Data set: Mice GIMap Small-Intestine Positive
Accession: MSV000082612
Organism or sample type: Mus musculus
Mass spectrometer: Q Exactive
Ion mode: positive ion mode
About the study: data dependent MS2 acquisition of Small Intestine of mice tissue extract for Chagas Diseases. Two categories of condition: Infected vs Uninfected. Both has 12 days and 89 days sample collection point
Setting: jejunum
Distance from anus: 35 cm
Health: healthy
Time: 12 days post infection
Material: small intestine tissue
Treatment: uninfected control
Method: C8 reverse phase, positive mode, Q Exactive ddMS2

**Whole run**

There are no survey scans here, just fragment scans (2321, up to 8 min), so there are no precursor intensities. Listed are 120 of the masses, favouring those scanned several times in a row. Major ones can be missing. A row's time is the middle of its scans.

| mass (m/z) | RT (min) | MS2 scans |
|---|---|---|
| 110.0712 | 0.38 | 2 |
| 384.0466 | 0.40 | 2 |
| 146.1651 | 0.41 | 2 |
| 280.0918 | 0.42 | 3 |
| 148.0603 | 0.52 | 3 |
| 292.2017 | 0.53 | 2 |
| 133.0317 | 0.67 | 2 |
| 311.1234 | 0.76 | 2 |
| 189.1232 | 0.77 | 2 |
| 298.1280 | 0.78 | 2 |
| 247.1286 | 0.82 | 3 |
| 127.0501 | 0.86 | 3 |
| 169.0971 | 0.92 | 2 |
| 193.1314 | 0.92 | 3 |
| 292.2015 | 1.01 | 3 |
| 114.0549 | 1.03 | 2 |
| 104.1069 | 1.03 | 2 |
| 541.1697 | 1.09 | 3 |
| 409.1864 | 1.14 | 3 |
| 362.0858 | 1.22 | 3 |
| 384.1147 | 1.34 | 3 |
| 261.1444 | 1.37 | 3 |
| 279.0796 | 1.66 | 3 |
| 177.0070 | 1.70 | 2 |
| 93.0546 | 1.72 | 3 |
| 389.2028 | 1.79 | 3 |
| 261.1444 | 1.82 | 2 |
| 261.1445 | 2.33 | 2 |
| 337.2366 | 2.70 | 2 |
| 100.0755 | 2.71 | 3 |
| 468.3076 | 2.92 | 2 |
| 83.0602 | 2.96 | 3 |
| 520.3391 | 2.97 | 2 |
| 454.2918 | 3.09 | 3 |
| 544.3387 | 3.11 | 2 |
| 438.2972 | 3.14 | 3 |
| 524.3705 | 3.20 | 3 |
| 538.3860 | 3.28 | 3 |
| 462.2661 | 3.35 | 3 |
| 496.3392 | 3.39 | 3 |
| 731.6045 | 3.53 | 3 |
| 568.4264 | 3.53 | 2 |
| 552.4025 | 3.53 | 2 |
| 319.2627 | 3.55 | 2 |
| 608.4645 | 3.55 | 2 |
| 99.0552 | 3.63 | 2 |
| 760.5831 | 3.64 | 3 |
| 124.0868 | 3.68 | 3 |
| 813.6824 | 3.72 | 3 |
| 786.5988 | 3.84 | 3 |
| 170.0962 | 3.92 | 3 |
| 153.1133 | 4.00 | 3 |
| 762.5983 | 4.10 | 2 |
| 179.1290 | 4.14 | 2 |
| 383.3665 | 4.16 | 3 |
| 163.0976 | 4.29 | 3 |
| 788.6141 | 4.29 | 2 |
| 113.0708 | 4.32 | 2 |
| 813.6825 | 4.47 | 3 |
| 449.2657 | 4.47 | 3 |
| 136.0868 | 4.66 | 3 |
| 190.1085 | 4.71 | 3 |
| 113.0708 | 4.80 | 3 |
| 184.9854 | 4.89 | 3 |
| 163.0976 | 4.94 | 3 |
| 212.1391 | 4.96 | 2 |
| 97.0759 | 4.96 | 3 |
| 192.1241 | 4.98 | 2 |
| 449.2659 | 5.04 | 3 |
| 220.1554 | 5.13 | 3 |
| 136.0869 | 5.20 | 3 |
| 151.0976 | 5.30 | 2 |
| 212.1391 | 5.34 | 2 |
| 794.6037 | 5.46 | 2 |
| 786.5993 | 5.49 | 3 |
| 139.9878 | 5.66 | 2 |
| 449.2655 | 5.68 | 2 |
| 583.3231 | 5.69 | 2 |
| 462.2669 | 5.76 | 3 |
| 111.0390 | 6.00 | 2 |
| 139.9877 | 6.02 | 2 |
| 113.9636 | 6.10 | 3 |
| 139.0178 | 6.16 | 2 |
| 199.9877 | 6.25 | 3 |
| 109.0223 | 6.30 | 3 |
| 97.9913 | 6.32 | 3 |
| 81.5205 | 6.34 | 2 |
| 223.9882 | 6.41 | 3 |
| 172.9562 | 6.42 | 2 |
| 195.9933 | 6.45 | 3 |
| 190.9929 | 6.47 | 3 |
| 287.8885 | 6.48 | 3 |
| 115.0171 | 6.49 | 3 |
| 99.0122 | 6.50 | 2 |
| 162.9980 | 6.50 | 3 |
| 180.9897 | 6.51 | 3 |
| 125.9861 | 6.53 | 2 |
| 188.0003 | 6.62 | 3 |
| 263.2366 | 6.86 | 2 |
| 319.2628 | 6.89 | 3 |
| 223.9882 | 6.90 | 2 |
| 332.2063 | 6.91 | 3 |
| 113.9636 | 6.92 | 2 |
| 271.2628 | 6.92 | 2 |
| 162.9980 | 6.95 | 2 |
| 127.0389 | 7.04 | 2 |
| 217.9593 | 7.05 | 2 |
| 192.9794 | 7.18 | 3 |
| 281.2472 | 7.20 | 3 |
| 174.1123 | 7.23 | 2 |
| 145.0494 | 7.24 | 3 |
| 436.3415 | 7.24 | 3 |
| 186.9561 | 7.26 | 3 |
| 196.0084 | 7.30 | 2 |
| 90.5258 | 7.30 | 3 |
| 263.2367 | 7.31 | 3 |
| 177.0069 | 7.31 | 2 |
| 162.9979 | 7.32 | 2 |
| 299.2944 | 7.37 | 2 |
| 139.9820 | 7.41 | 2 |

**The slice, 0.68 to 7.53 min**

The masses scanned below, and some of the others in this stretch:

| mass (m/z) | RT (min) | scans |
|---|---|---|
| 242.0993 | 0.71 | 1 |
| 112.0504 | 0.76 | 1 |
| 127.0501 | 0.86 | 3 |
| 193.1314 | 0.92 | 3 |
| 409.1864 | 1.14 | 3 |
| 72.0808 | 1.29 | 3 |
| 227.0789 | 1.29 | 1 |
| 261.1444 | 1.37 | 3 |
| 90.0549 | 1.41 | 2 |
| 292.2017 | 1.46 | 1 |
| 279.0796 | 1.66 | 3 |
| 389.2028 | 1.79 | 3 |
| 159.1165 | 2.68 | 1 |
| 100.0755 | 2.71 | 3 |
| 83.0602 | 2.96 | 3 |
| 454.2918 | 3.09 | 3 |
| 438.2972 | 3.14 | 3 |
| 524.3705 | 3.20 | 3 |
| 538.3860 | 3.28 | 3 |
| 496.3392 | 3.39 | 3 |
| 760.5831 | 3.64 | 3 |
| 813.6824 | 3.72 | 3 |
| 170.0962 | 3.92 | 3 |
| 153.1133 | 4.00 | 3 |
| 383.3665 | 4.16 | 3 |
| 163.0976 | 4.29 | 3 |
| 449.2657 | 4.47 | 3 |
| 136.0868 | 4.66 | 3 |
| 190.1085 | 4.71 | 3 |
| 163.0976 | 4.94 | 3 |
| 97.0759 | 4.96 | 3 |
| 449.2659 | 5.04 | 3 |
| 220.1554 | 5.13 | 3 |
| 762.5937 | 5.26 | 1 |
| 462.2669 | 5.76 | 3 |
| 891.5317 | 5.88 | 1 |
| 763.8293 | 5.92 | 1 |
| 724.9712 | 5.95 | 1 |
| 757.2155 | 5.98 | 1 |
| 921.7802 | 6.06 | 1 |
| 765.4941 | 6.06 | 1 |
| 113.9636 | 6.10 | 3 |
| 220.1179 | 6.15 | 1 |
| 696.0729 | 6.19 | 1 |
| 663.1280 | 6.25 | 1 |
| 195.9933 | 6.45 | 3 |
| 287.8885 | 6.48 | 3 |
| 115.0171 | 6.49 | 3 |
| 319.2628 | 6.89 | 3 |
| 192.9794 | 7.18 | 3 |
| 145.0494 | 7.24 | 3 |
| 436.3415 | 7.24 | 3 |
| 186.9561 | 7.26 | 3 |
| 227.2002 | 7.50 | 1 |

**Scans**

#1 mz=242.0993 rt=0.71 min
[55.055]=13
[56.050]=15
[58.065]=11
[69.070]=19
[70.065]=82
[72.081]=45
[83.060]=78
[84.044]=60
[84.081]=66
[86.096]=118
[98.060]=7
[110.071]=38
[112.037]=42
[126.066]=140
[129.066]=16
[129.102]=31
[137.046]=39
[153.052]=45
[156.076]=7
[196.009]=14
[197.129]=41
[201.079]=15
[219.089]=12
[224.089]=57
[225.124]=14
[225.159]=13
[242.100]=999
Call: The ion is C9H17NNaO5+. Confidence 0.99.
Peak assignments:
  242.100 C9H17NNaO5+ precursor
  224.089 C9H15NNaO4+ (H2O lost)
  153.052 C6H10NaO3+ (C3H7NO2 lost)
  112.037 C3H7NNaO2+ (C6H10O3 lost)
  98.060 C5H8NO+ (C4H9NaO4 lost)
  86.096 C5H12N+ (C4H5NaO5 lost)
  84.081 C5H10N+ (C4H7NaO5 lost)
  84.044 C4H6NO+ (C5H11NaO4 lost)
  72.081 C4H10N+ (C5H7NaO5 lost)
  70.065 C4H8N+ (C5H9NaO5 lost)
  69.070 C5H9+ (C4H8NNaO5 lost)
  58.065 C3H8N+ (C6H9NaO5 lost)
  56.050 C3H6N+ (C6H11NaO5 lost)
  55.055 C4H7+ (C5H10NNaO5 lost)

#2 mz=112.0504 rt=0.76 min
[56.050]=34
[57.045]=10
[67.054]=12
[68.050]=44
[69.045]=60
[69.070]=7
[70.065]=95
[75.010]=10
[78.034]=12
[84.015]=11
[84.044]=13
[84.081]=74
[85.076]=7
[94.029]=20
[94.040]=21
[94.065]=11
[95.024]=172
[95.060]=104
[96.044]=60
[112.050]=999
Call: Ion C4H6N3O+, likely [M+H]+ of C4H5N3O; structure open.

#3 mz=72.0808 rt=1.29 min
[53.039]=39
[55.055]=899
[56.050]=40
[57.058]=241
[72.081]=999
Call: The ion is C4H10N+. Possibly formed in the source. Confidence 1.00.
Peak assignments:
  72.081 C4H10N+ precursor
  56.050 C3H6N+ (CH4 lost)
  55.055 C4H7+ (NH3 lost)

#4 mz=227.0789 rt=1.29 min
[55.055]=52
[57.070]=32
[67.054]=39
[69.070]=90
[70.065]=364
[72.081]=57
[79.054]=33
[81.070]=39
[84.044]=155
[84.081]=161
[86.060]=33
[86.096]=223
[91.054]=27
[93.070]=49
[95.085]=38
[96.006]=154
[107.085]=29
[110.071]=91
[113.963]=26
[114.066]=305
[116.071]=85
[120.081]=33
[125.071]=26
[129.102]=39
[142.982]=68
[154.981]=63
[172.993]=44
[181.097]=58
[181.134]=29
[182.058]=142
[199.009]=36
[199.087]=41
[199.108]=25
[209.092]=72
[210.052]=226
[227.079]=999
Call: Ion C8H16KN2O3+, likely [M+K]+ of C8H16N2O3; structure open. Confidence 0.83. Likely class: Carboxylic acids and derivatives. This ion alone may not settle the call.
Peak assignments:
  227.079 C8H16KN2O3+ precursor
  210.052 C8H13KNO3+ (NH3 lost)
  182.058 C7H13KNO2+ (CH3NO lost)
  129.102 C6H13N2O+ (C2H3KO2 lost)
  125.071 C6H9N2O+
  120.081 C8H10N+
  107.085 C8H11+
  95.085 C7H11+ (CH5KN2O3 lost)
  93.070 C7H9+
  91.054 C7H7+
  86.096 C5H12N+ (C3H4KNO3 lost)
  86.060 C4H8NO+ (C4H8KNO2 lost)
  84.081 C5H10N+ (C3H6KNO3 lost)
  84.044 C4H6NO+ (C4H10KNO2 lost)
  81.070 C6H9+ (C2H7KN2O3 lost)
  79.054 C6H7+
  72.081 C4H10N+ (C4H6KNO3 lost)
  70.065 C4H8N+ (C4H8KNO3 lost)
  69.070 C5H9+ (C3H7KN2O3 lost)
  67.054 C5H7+ (C3H9KN2O3 lost)
  57.070 C4H9+ (C4H7KN2O3 lost)
  55.055 C4H7+ (C4H9KN2O3 lost)

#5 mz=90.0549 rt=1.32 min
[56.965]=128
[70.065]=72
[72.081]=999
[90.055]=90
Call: The ion is C3H8NO2+. Much of the strong signal is not assigned to this ion.

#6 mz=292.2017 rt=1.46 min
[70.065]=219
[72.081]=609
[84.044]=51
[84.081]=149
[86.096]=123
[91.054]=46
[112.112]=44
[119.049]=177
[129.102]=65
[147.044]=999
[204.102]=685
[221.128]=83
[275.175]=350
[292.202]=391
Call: Ion C16H26N3O2+, likely [M+H]+ of C16H25N3O2; structure open. Confidence 0.97.
Ranked candidates for C16H25N3O2 [M+H]+:
  NCCCCNCCCNC(=O)C=Cc1ccc(O)cc1 (in silico): 0.19
  p-Coumaroyl spermidine, NCCCNCCCCNC(=O)C=Cc1ccc(O)cc1: 0.13
  none of these: 0.68
Peak assignments:
  292.202 C16H26N3O2+ precursor
  275.175 C16H23N2O2+ (NH3 lost)
  221.128 C12H17N2O2+ (C4H9N lost)
  204.102 C12H14NO2+ (C4H12N2 lost)
  147.044 C9H7O2+ (C7H19N3 lost)
  129.102 C6H13N2O+ (C10H13NO lost)
  119.049 C8H7O+ (C8H19N3O lost)
  112.112 C7H14N+ (C9H12N2O2 lost)
  91.054 C7H7+
  86.096 C5H12N+
  84.081 C5H10N+
  84.044 C4H6NO+
  72.081 C4H10N+
  70.065 C4H8N+

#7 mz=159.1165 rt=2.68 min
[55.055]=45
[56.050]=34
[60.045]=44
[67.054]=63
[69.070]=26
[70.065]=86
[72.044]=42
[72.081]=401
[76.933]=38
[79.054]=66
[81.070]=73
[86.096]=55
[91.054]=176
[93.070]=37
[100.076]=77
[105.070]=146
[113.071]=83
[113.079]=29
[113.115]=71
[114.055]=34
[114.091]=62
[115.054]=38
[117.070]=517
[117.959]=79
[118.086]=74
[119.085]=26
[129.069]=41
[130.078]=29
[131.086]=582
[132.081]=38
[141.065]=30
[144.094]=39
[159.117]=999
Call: Precursor loses C2H4 to 131.086, C3H6 to 117.070, C5H8 to 91.054, C6H6 to 81.070. Small ions: 131.086 C10H11+, 129.069 C10H9+, 117.070 C9H9+, 115.054 C9H7+, 105.070 C8H9+, 93.070 C7H9+, 91.054 C7H7+, 81.070 C6H9+, 79.054 C6H7+, 67.054 C5H7+, 55.055 C4H7+.

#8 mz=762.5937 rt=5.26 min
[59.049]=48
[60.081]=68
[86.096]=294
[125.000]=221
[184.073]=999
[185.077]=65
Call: Small ions: 86.096 C5H12N+, 60.081 C3H10N+.

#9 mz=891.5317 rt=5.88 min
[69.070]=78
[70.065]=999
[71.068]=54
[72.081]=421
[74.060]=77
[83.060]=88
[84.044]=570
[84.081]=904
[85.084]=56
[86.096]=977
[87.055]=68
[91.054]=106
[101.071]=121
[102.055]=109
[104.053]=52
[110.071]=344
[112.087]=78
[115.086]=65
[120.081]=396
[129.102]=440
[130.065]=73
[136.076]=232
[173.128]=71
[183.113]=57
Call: Small ions: 136.076 C8H10NO+, 130.065 C9H8N+, 129.102 C6H13N2O+, 120.081 C8H10N+, 115.086 C5H11N2O+, 112.087 C5H10N3+, 110.071 C5H8N3+, 102.055 C4H8NO2+, 101.071 C4H9N2O+, 91.054 C7H7+, 87.055 C3H7N2O+, 86.096 C5H12N+, 84.081 C5H10N+, 84.044 C4H6NO+, 83.060 C4H7N2+, 74.060 C3H8NO+, 72.081 C4H10N+, 70.065 C4H8N+, 69.070 C5H9+.

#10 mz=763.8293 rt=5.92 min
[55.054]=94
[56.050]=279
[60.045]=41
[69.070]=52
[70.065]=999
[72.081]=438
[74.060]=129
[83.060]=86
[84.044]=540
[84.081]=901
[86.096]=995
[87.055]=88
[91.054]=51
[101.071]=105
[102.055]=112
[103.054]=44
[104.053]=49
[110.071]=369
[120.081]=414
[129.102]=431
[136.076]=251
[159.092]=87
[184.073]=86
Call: Small ions: 159.092 C10H11N2+, 136.076 C8H10NO+, 129.102 C6H13N2O+, 120.081 C8H10N+, 110.071 C5H8N3+, 102.055 C4H8NO2+, 101.071 C4H9N2O+, 91.054 C7H7+, 87.055 C3H7N2O+, 86.096 C5H12N+, 84.081 C5H10N+, 84.044 C4H6NO+, 83.060 C4H7N2+, 74.060 C3H8NO+, 72.081 C4H10N+, 70.065 C4H8N+, 69.070 C5H9+, 56.050 C3H6N+, 55.054 C4H7+.

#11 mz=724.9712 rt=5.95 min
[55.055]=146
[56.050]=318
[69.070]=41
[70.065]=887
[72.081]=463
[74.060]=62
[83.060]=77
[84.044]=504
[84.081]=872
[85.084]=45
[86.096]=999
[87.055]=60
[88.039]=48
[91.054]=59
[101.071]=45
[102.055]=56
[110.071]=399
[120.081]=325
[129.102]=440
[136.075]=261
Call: Small ions: 136.075 C8H10NO+, 129.102 C6H13N2O+, 120.081 C8H10N+, 110.071 C5H8N3+, 102.055 C4H8NO2+, 91.054 C7H7+, 87.055 C3H7N2O+, 86.096 C5H12N+, 84.081 C5H10N+, 84.044 C4H6NO+, 83.060 C4H7N2+, 74.060 C3H8NO+, 72.081 C4H10N+, 70.065 C4H8N+, 56.050 C3H6N+, 55.055 C4H7+.

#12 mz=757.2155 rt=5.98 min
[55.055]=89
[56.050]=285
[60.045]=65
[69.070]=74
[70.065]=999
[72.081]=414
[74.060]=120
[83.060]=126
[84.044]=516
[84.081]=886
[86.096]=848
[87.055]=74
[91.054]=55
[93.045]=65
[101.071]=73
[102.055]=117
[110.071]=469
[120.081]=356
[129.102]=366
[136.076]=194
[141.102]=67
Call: Small ions: 141.102 C7H13N2O+, 136.076 C8H10NO+, 129.102 C6H13N2O+, 120.081 C8H10N+, 110.071 C5H8N3+, 102.055 C4H8NO2+, 101.071 C4H9N2O+, 93.045 C5H5N2+, 91.054 C7H7+, 87.055 C3H7N2O+, 86.096 C5H12N+, 84.081 C5H10N+, 84.044 C4H6NO+, 83.060 C4H7N2+, 74.060 C3H8NO+, 72.081 C4H10N+, 70.065 C4H8N+, 69.070 C5H9+, 60.045 C2H6NO+, 56.050 C3H6N+, 55.055 C4H7+.

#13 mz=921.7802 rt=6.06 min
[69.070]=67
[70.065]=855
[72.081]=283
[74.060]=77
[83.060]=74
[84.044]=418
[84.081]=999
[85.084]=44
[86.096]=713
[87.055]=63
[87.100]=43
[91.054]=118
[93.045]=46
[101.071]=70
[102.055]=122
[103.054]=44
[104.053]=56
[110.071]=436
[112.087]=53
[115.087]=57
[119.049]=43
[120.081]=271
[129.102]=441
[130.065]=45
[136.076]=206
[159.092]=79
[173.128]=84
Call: Small ions: 173.128 C8H17N2O2+, 159.092 C10H11N2+, 136.076 C8H10NO+, 129.102 C6H13N2O+, 120.081 C8H10N+, 115.087 C5H11N2O+, 112.087 C5H10N3+, 110.071 C5H8N3+, 102.055 C4H8NO2+, 101.071 C4H9N2O+, 91.054 C7H7+, 87.055 C3H7N2O+, 86.096 C5H12N+, 84.081 C5H10N+, 84.044 C4H6NO+, 83.060 C4H7N2+, 74.060 C3H8NO+, 72.081 C4H10N+, 70.065 C4H8N+, 69.070 C5H9+.

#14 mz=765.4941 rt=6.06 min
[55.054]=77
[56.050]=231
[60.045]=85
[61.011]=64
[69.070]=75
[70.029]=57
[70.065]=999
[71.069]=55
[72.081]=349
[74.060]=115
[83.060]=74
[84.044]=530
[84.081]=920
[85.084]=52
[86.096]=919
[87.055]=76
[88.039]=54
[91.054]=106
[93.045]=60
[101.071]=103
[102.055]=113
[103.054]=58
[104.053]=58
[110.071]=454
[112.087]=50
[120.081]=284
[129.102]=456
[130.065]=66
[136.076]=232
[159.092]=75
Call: Small ions: 159.092 C10H11N2+, 136.076 C8H10NO+, 130.065 C9H8N+, 129.102 C6H13N2O+, 120.081 C8H10N+, 112.087 C5H10N3+, 110.071 C5H8N3+, 103.054 C8H7+, 102.055 C4H8NO2+, 101.071 C4H9N2O+, 93.045 C5H5N2+, 91.054 C7H7+, 88.039 C3H6NO2+, 87.055 C3H7N2O+, 86.096 C5H12N+, 84.081 C5H10N+, 84.044 C4H6NO+, 83.060 C4H7N2+, 74.060 C3H8NO+, 72.081 C4H10N+, 70.065 C4H8N+, 70.029 C3H4NO+, 69.070 C5H9+, 60.045 C2H6NO+, 56.050 C3H6N+, 55.054 C4H7+.

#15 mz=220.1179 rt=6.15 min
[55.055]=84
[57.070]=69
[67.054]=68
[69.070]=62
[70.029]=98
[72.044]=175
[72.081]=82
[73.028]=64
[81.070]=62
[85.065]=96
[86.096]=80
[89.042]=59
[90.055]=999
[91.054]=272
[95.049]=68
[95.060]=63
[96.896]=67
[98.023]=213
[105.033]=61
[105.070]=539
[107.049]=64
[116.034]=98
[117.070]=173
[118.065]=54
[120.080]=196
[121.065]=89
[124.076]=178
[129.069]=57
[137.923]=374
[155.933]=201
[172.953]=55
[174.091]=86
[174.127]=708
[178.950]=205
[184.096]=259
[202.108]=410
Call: [M+H]+ of C9H17NO5, probably pantothenic acid, CC(C)(CO)C(O)C(=O)NCCC(=O)O. Confidence 0.81.
Ranked candidates for C9H17NO5 [M+H]+:
  pantothenic acid, CC(C)(CO)C(O)C(=O)NCCC(=O)O: 0.81
  3-[(2,4-dihydroxy-4-methylpentanoyl)amino]propanoic acid, CC(C)(O)CC(O)C(=O)NCCC(=O)O: 0.03
  none of these: 0.16
Peak assignments:
  202.108 C9H16NO4+ (H2O lost)
  184.096 C9H14NO3+ (2 H2O lost)
  124.076 C7H10NO+
  121.065 C8H9O+
  120.080 C8H10N+
  118.065 C8H8N+
  116.034 C4H6NO3+ (piece *C(=O)NCCC(=O)O)
  107.049 C7H7O+
  105.070 C8H9+
  105.033 C7H5O+
  98.023 C4H4NO2+
  95.049 C6H7O+
  91.054 C7H7+
  90.055 C3H8NO2+ (C6H10O3 lost)
  86.096 C5H12N+ (C4H6O5 lost)
  85.065 C5H9O+ (C4H9NO4 lost)
  81.070 C6H9+ (C3H9NO5 lost)
  73.028 C3H5O2+ (C6H13NO3 lost)
  72.081 C4H10N+ (C5H8O5 lost)
  72.044 C3H6NO+ (C6H12O4 lost)
  70.029 C3H4NO+ (C6H14O4 lost)
  69.070 C5H9+ (C4H9NO5 lost)
  67.054 C5H7+ (C4H11NO5 lost)
  57.070 C4H9+ (C5H9NO5 lost)
  55.055 C4H7+ (C5H11NO5 lost)

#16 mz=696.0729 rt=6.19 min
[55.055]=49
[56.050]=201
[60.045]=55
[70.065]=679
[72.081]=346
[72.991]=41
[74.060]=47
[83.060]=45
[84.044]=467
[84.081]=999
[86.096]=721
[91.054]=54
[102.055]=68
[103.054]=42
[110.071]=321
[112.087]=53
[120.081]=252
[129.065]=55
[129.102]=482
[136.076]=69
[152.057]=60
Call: Small ions: 136.076 C8H10NO+, 129.102 C6H13N2O+, 120.081 C8H10N+, 112.087 C5H10N3+, 110.071 C5H8N3+, 102.055 C4H8NO2+, 91.054 C7H7+, 86.096 C5H12N+, 84.081 C5H10N+, 84.044 C4H6NO+, 72.081 C4H10N+, 70.065 C4H8N+, 60.045 C2H6NO+, 56.050 C3H6N+.

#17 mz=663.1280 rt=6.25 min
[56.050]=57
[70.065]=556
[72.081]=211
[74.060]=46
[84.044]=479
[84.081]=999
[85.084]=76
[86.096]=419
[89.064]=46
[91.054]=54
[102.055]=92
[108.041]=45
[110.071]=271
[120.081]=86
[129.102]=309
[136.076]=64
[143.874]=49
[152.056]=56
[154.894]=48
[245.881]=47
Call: Small ions: 136.076 C8H10NO+, 129.102 C6H13N2O+, 120.081 C8H10N+, 110.071 C5H8N3+, 102.055 C4H8NO2+, 91.054 C7H7+, 86.096 C5H12N+, 84.081 C5H10N+, 84.044 C4H6NO+, 72.081 C4H10N+, 70.065 C4H8N+, 56.050 C3H6N+.

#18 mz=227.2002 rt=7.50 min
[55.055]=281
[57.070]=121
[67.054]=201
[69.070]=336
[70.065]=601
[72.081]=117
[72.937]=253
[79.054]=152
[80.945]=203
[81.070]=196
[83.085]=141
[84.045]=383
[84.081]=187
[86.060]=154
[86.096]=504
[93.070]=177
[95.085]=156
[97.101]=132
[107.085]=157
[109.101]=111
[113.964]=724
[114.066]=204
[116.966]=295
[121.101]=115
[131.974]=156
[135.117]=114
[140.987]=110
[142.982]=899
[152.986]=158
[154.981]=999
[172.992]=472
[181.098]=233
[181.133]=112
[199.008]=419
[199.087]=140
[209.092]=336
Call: Small ions: 109.101 C8H13+, 97.101 C7H13+, 95.085 C7H11+, 83.085 C6H11+, 81.070 C6H9+, 69.070 C5H9+, 67.054 C5H7+, 57.070 C4H9+, 55.055 C4H7+.

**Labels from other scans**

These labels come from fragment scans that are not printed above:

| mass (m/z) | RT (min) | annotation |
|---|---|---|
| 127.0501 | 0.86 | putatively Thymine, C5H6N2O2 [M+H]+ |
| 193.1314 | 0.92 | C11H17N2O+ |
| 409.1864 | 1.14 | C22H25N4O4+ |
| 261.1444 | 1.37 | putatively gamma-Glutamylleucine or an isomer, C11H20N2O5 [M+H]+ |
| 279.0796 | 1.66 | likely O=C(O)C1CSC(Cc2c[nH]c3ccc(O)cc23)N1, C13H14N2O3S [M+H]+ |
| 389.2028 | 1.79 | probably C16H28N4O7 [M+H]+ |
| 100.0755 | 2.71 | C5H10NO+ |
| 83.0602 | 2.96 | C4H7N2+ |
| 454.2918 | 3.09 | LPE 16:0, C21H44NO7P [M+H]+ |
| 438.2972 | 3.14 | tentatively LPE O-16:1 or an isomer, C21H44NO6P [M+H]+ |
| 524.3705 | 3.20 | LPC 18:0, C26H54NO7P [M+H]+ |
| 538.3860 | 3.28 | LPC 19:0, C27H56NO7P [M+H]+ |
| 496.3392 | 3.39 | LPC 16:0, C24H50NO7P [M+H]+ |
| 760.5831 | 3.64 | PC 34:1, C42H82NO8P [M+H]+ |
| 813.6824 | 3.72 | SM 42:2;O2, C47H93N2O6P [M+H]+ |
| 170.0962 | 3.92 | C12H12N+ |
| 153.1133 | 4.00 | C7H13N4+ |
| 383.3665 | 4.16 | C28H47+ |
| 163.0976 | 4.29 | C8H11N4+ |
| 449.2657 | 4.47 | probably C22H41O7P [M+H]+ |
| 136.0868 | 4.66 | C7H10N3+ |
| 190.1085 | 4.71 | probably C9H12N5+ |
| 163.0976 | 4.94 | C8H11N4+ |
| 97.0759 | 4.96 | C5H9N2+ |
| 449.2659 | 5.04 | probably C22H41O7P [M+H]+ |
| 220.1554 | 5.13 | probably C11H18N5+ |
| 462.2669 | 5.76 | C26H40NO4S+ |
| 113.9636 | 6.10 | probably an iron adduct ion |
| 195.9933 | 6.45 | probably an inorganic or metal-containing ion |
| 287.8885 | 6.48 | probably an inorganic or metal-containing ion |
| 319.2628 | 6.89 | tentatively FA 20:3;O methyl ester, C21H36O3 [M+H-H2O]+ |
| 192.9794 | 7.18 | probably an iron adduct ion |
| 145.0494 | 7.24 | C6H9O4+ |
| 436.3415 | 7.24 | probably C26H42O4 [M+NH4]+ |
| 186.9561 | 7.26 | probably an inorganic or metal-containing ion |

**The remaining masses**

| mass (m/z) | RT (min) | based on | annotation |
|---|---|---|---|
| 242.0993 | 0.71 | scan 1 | C9H17NNaO5+ |
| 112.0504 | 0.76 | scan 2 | probably C4H5N3O [M+H]+ |
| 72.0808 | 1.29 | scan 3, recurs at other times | C4H10N+ (perhaps background, or a peak's tail) |
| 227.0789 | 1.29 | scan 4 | probably C8H16N2O3 [M+K]+ |
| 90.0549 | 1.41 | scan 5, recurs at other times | probably C3H8NO2+ (the spectrum may be mixed) (perhaps background, or a peak's tail) |
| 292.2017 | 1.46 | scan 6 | probably C16H25N3O2 [M+H]+ |
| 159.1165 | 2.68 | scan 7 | unlabelled |
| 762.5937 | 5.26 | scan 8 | unlabelled |
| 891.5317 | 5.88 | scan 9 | unlabelled |
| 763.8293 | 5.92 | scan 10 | unlabelled |
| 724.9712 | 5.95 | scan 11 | unlabelled |
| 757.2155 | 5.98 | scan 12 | unlabelled |
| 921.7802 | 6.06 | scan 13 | unlabelled |
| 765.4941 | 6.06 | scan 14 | unlabelled |
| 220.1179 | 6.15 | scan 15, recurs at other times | likely pantothenic acid, C9H17NO5 [M+H]+ (perhaps background, or a peak's tail) |
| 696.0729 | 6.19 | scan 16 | unlabelled |
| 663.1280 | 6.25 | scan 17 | unlabelled |
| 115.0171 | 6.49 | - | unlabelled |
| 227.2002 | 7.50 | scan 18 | unlabelled |